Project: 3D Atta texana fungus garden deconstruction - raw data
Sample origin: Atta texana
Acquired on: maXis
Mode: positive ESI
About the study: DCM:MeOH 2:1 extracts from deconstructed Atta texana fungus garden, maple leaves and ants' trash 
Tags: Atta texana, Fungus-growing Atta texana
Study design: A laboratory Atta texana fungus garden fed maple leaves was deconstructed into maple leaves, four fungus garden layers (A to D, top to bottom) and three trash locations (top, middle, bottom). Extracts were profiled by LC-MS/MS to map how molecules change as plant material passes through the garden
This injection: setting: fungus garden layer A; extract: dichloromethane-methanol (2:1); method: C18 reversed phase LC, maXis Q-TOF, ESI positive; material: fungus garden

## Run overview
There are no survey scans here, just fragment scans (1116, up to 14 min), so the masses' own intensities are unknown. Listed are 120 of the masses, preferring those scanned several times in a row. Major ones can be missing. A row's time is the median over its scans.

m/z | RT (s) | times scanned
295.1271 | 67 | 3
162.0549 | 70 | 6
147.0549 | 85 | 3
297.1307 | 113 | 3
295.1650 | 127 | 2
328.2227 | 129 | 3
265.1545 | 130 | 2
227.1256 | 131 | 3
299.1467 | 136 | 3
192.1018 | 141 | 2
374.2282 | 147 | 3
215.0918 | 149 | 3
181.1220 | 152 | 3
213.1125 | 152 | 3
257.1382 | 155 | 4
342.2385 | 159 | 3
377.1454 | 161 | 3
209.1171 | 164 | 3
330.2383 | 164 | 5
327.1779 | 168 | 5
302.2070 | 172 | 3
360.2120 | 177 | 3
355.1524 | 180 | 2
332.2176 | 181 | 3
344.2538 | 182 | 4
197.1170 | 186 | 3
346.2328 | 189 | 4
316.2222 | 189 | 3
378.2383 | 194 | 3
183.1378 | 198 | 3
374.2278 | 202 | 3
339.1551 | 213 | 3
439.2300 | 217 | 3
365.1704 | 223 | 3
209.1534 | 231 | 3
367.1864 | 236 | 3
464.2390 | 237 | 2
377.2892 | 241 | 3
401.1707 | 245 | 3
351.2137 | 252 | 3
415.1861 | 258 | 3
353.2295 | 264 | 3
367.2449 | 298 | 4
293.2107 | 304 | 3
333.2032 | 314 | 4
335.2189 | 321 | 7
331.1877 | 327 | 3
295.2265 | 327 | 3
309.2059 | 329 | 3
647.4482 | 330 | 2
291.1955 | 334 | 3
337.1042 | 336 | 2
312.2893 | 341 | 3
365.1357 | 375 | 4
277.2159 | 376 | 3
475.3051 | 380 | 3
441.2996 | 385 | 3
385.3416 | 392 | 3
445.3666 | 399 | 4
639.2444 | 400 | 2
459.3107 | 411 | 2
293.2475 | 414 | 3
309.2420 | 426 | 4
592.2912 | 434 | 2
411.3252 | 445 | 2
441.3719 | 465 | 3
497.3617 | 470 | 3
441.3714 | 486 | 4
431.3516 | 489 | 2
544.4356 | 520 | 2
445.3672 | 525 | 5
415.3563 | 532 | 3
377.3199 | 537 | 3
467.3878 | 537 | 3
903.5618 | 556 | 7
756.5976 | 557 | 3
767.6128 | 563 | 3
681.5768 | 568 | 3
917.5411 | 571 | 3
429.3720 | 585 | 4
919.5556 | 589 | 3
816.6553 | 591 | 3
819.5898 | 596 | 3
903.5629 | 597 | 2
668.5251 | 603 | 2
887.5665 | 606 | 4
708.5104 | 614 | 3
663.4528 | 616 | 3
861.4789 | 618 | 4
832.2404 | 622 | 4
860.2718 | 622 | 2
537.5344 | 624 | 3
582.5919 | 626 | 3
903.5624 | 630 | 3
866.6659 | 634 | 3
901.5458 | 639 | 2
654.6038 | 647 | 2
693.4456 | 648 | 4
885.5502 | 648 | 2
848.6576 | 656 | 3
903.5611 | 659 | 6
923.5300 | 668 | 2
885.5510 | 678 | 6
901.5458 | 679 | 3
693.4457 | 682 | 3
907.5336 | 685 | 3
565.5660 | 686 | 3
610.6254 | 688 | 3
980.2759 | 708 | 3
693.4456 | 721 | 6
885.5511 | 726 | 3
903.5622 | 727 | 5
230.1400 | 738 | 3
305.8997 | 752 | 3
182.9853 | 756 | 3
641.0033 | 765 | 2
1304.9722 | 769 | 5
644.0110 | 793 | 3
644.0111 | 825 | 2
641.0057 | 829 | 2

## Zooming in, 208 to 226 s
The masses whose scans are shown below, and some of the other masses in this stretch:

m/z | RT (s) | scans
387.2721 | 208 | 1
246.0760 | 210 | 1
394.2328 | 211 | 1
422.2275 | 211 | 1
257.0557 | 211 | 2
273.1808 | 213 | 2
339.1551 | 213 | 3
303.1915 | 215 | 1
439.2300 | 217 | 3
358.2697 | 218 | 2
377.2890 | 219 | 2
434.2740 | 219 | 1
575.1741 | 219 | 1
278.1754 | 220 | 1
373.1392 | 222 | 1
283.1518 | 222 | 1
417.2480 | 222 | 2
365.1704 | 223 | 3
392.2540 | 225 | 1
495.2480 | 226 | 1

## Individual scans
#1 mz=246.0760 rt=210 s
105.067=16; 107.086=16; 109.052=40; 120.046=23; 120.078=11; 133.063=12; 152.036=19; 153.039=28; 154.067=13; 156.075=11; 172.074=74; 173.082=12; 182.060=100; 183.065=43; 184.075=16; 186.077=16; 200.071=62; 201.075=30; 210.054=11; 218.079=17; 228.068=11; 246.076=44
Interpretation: Tentative composition C13H12NO4+.

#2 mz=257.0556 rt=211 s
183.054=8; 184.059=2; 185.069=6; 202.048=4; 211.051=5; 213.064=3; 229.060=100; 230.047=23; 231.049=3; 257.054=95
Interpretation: Likely formula C13H8N2O4 ([M+H]+, ion C13H9N2O4+). (p = 0.85).
Chance of each structure for C13H8N2O4 [M+H]+: 10% 8-amino-7-oxophenoxazine-2-carboxylic acid, Nc1cc2nc3cc(C(=O)O)ccc3oc-2cc1=O (in silico); 4% 8-amino-7-oxophenoxazine-3-carboxylic acid, Nc1cc2nc3ccc(C(=O)O)cc3oc-2cc1=O; 3% Phenacein, O=C(O)c1cc(=O)cc2[nH]c3c(O)cccc3nc1-2; 83% not listed
Peak formulas, by exact mass: m/z 257.054 C13H9N2O4+ (precursor); m/z 229.060 C12H9N2O3+ (loss of CO); m/z 211.051 C12H7N2O2+ (loss of CH2O2); m/z 183.054 C11H7N2O+ (loss of C2H2O3)

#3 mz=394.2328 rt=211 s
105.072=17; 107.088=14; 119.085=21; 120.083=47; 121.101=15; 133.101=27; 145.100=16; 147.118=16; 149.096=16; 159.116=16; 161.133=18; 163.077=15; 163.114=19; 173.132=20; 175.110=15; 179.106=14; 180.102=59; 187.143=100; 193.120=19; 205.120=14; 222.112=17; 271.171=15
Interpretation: Fragments with one fitting formula: 173.132 C13H17+, 161.133 C12H17+, 159.116 C12H15+, 119.085 C9H11+. Formula: undetermined. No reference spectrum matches.

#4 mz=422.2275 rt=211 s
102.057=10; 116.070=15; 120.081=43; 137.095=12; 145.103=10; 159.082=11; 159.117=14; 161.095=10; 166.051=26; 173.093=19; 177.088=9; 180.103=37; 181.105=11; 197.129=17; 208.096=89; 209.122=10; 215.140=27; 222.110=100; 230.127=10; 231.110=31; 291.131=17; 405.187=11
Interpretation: Fragments with one fitting formula: 159.117 C12H15+, 120.081 C8H10N+, 116.070 C5H10NO2+. Often a marker: 120.081 (phenylalanine immonium); isomers are possible. Formula: undetermined. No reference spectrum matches.

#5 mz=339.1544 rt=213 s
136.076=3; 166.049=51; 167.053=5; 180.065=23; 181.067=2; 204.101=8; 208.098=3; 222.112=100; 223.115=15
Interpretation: Likely formula C16H22N2O6 ([M+H]+, ion C16H23N2O6+). (p = 0.76).
Chance of each structure for C16H22N2O6 [M+H]+: 15% CC(C)CC(Nc1cc(C(=O)O)ccc1O)C(=O)NC(C)C(=O)O (in silico); 85% not listed
Peak formulas, by exact mass: m/z 222.112 C12H16NO3+ (loss of C4H7NO3); m/z 180.065 C9H10NO3+ (loss of C7H13NO3); m/z 166.049 C8H8NO3+ (loss of C8H15NO3)

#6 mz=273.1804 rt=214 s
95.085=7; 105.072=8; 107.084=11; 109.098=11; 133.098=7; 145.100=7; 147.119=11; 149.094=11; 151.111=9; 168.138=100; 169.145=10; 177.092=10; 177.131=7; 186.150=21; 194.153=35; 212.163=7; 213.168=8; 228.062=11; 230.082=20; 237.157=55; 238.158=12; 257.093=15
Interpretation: Tentative composition C13H25N2O4+.

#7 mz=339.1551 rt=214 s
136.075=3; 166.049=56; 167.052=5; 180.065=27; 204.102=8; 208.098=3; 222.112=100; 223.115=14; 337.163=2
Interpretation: Likely formula C16H22N2O6 ([M+H]+, ion C16H23N2O6+). (p = 0.76).
Chance of each structure for C16H22N2O6 [M+H]+: 15% CC(C)CC(Nc1cc(C(=O)O)ccc1O)C(=O)NC(C)C(=O)O (in silico); 85% not listed
Peak formulas, by exact mass: m/z 222.112 C12H16NO3+ (loss of C4H7NO3); m/z 204.102 C12H14NO2+ (loss of C4H9NO4); m/z 180.065 C9H10NO3+ (loss of C7H13NO3); m/z 166.049 C8H8NO3+ (loss of C8H15NO3)

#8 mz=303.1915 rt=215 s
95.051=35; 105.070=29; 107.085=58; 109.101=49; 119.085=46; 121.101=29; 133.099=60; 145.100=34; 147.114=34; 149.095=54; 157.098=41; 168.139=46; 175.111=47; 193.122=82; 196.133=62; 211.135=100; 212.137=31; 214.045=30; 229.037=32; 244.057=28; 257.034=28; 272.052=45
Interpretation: Fragments with one fitting formula: 168.139 C10H18NO+, 119.085 C9H11+, 109.101 C8H13+, 107.085 C8H11+, 105.070 C8H9+. Formula: undetermined. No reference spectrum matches.

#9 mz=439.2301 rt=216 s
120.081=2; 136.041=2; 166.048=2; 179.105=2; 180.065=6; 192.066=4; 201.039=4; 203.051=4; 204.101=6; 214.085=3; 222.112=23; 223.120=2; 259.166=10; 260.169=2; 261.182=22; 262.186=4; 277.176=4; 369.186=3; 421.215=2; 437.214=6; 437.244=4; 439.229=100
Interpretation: Composition C21H36NaO8+; not identified further. A better scan would help confirm this.

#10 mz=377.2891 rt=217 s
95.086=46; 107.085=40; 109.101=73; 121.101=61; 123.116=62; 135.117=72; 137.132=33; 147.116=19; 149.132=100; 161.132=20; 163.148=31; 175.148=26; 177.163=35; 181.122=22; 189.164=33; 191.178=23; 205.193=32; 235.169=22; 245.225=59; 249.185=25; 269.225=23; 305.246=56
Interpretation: Tentative composition C20H41O6+. Another ion of the same compound would help confirm this. (p = 0.72).
Peak formulas, by exact mass: m/z 305.246 C20H33O2+; m/z 245.225 C18H29+; m/z 189.164 C14H21+; m/z 181.122 C11H17O2+; m/z 177.163 C13H21+; m/z 175.148 C13H19+; m/z 163.148 C12H19+; m/z 161.132 C12H17+; m/z 149.132 C11H17+; m/z 147.116 C11H15+; m/z 137.132 C10H17+; m/z 135.117 C10H15+; m/z 123.116 C9H15+; m/z 109.101 C8H13+; m/z 107.085 C8H11+; m/z 95.086 C7H11+

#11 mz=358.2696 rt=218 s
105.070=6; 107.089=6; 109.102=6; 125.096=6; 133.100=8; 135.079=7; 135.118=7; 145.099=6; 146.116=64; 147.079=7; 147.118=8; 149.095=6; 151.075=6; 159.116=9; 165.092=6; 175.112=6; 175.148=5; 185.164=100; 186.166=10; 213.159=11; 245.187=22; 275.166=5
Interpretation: Tentative composition C18H36N3O4+. (p = 0.61).
Peak formulas, by exact mass: m/z 245.187 C15H23N3+•; m/z 213.159 C11H21N2O2+ (loss of C7H15NO2); m/z 185.164 C10H21N2O+ (loss of C8H15NO3); m/z 175.148 C13H19+; m/z 175.112 C12H15O+; m/z 165.092 C10H13O2+; m/z 159.116 C12H15+; m/z 151.075 C9H11O2+; m/z 149.095 C10H13O+; m/z 135.118 C10H15+; m/z 125.096 C8H13O+; m/z 109.102 C8H13+; m/z 105.070 C8H9+

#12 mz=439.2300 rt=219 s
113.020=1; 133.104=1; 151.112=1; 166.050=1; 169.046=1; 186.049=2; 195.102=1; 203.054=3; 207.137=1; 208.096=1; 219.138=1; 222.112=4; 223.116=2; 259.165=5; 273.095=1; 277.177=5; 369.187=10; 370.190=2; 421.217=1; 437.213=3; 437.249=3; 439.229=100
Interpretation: Tentative composition C21H36NaO8+. A better scan would help confirm this.

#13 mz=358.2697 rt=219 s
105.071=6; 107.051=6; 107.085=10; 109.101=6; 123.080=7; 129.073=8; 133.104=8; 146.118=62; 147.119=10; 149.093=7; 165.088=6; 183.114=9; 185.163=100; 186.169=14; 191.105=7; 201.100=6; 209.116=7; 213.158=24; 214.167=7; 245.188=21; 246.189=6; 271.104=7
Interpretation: Fragments with one fitting formula: 146.118 C7H16NO2+, 123.080 C8H11O+, 109.101 C8H13+, 107.085 C8H11+, 105.071 C8H9+. Formula: undetermined. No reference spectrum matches.

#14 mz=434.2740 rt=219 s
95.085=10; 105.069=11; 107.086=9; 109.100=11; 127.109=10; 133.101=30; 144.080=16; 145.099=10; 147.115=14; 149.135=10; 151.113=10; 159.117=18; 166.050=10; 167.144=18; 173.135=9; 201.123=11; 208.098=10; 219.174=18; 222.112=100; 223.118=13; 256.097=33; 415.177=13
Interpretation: Tentative composition C21H40NO8+. (p = 0.63).
Peak formulas, by exact mass: m/z 223.118 C9H19O6+; m/z 222.112 C12H16NO3+; m/z 219.174 C15H23O+; m/z 166.050 C8H8NO3+; m/z 159.117 C12H15+; m/z 107.086 C8H11+; m/z 105.069 C8H9+; m/z 95.085 C7H11+

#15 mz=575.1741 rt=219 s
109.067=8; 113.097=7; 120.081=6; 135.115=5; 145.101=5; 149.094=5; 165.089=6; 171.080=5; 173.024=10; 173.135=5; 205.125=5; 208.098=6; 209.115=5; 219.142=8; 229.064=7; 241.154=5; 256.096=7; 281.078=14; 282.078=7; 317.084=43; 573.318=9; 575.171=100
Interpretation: Fragments with one fitting formula: 120.081 C8H10N+. Formula: undetermined. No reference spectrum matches.

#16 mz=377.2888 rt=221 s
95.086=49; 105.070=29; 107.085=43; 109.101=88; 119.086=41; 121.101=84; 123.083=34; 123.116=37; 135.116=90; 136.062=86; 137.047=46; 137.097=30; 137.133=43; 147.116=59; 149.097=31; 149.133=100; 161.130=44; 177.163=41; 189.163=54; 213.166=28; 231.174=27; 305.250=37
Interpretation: Tentative composition C20H41O6+. Another ion of the same compound would help confirm this. (p = 0.62).
Peak formulas, by exact mass: m/z 189.163 C14H21+; m/z 177.163 C13H21+; m/z 149.133 C11H17+; m/z 149.097 C10H13O+; m/z 147.116 C11H15+; m/z 137.133 C10H17+; m/z 137.097 C9H13O+; m/z 135.116 C10H15+; m/z 123.116 C9H15+; m/z 119.086 C9H11+; m/z 109.101 C8H13+; m/z 107.085 C8H11+; m/z 105.070 C8H9+; m/z 95.086 C7H11+

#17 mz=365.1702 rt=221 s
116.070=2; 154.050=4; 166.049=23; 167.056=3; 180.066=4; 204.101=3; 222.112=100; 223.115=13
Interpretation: Likely formula C18H24N2O6 ([M+H]+, ion C18H25N2O6+). (p = 0.77). Likely class: Carboxylic acids and derivatives.
Peak formulas, by exact mass: m/z 222.112 C12H16NO3+ (loss of C6H9NO3); m/z 180.066 C9H10NO3+ (loss of C9H15NO3); m/z 166.049 C8H8NO3+ (loss of C10H17NO3); m/z 154.050 C7H8NO3+

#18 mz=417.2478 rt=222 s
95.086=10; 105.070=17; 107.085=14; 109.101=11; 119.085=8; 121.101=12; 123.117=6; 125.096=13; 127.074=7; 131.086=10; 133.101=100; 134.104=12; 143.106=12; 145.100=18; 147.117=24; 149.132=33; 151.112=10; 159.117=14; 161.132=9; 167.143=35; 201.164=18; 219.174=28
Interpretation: Likely formula C21H36O8 ([M+H]+, ion C21H37O8+). (p = 0.84).
Peak formulas, by exact mass: m/z 219.174 C15H23O+ (loss of C6H14O7); m/z 201.164 C15H21+; m/z 167.143 C11H19O+; m/z 161.132 C12H17+; m/z 159.117 C12H15+; m/z 151.112 C10H15O+; m/z 149.132 C11H17+; m/z 147.117 C11H15+; m/z 143.106 C8H15O2+; m/z 131.086 C10H11+; m/z 127.074 C7H11O2+; m/z 125.096 C8H13O+; m/z 123.117 C9H15+; m/z 119.085 C9H11+; m/z 109.101 C8H13+; m/z 107.085 C8H11+; m/z 105.070 C8H9+; m/z 95.086 C7H11+

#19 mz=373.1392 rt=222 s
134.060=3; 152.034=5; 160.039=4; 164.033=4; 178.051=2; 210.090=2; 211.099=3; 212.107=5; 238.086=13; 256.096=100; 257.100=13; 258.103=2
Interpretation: Tentative composition C19H21N2O6+. (p = 0.78).
Peak formulas, by exact mass: m/z 256.096 C15H14NO3+ (loss of C4H7NO3); m/z 238.086 C15H12NO2+ (loss of C4H9NO4); m/z 212.107 C14H14NO+ (loss of C5H7NO5); m/z 160.039 C9H6NO2+; m/z 152.034 C7H6NO3+

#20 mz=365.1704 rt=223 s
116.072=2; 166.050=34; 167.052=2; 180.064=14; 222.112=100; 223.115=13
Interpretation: Likely formula C18H24N2O6 ([M+H]+, ion C18H25N2O6+). (p = 0.77). Likely class: Carboxylic acids and derivatives.
Peak formulas, by exact mass: m/z 222.112 C12H16NO3+ (loss of C6H9NO3); m/z 180.064 C9H10NO3+ (loss of C9H15NO3); m/z 166.050 C8H8NO3+ (loss of C10H17NO3)

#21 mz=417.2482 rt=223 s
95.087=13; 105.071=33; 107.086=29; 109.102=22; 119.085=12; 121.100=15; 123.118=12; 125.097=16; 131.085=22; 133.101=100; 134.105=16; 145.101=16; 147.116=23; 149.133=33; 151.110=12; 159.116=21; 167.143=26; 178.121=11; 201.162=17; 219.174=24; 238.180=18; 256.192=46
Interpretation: Likely formula C21H36O8 ([M+H]+, ion C21H37O8+). (p = 0.82).
Peak formulas, by exact mass: m/z 219.174 C15H23O+ (loss of C6H14O7); m/z 167.143 C11H19O+; m/z 159.116 C12H15+; m/z 149.133 C11H17+; m/z 131.085 C10H11+; m/z 119.085 C9H11+; m/z 109.102 C8H13+; m/z 107.086 C8H11+; m/z 105.071 C8H9+

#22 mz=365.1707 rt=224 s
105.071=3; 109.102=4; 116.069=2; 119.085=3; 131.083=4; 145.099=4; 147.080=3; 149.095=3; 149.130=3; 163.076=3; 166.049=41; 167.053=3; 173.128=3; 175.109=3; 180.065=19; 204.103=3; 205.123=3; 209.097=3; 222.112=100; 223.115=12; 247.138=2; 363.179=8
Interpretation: Likely formula C18H24N2O6 ([M+H]+, ion C18H25N2O6+). (p = 0.74). Likely class: Carboxylic acids and derivatives.
Peak formulas, by exact mass: m/z 222.112 C12H16NO3+ (loss of C6H9NO3); m/z 180.065 C9H10NO3+ (loss of C9H15NO3); m/z 109.102 C8H13+

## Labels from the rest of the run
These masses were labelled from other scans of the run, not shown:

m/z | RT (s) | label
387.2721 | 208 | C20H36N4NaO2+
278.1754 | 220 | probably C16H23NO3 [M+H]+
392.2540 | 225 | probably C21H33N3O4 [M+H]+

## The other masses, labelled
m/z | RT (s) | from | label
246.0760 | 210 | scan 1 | tentatively C13H12NO4+
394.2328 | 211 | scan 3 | unlabelled
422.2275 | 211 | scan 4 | unlabelled
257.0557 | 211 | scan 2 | probably C13H8N2O4 [M+H]+
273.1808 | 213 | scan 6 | tentatively C13H25N2O4+
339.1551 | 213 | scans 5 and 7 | probably C16H22N2O6 [M+H]+
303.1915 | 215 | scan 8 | unlabelled
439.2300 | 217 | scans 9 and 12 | probably C21H36NaO8+
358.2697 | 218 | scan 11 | tentatively C18H36N3O4+
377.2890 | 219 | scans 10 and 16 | tentatively C20H41O6+
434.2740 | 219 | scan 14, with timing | probably [M+NH4]+ of the molecule that gives 417.2480 (C21H36O8)
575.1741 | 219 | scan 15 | unlabelled
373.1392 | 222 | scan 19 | tentatively C19H21N2O6+
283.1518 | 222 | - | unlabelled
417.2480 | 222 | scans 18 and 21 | probably C21H36O8 [M+H]+
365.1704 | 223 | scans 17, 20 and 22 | probably C18H24N2O6 [M+H]+
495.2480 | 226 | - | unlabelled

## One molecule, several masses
- At 222 s, 2 masses probably come from one molecule, C21H36O8: 417.2480 [M+H]+ and 434.2740 [M+NH4]+.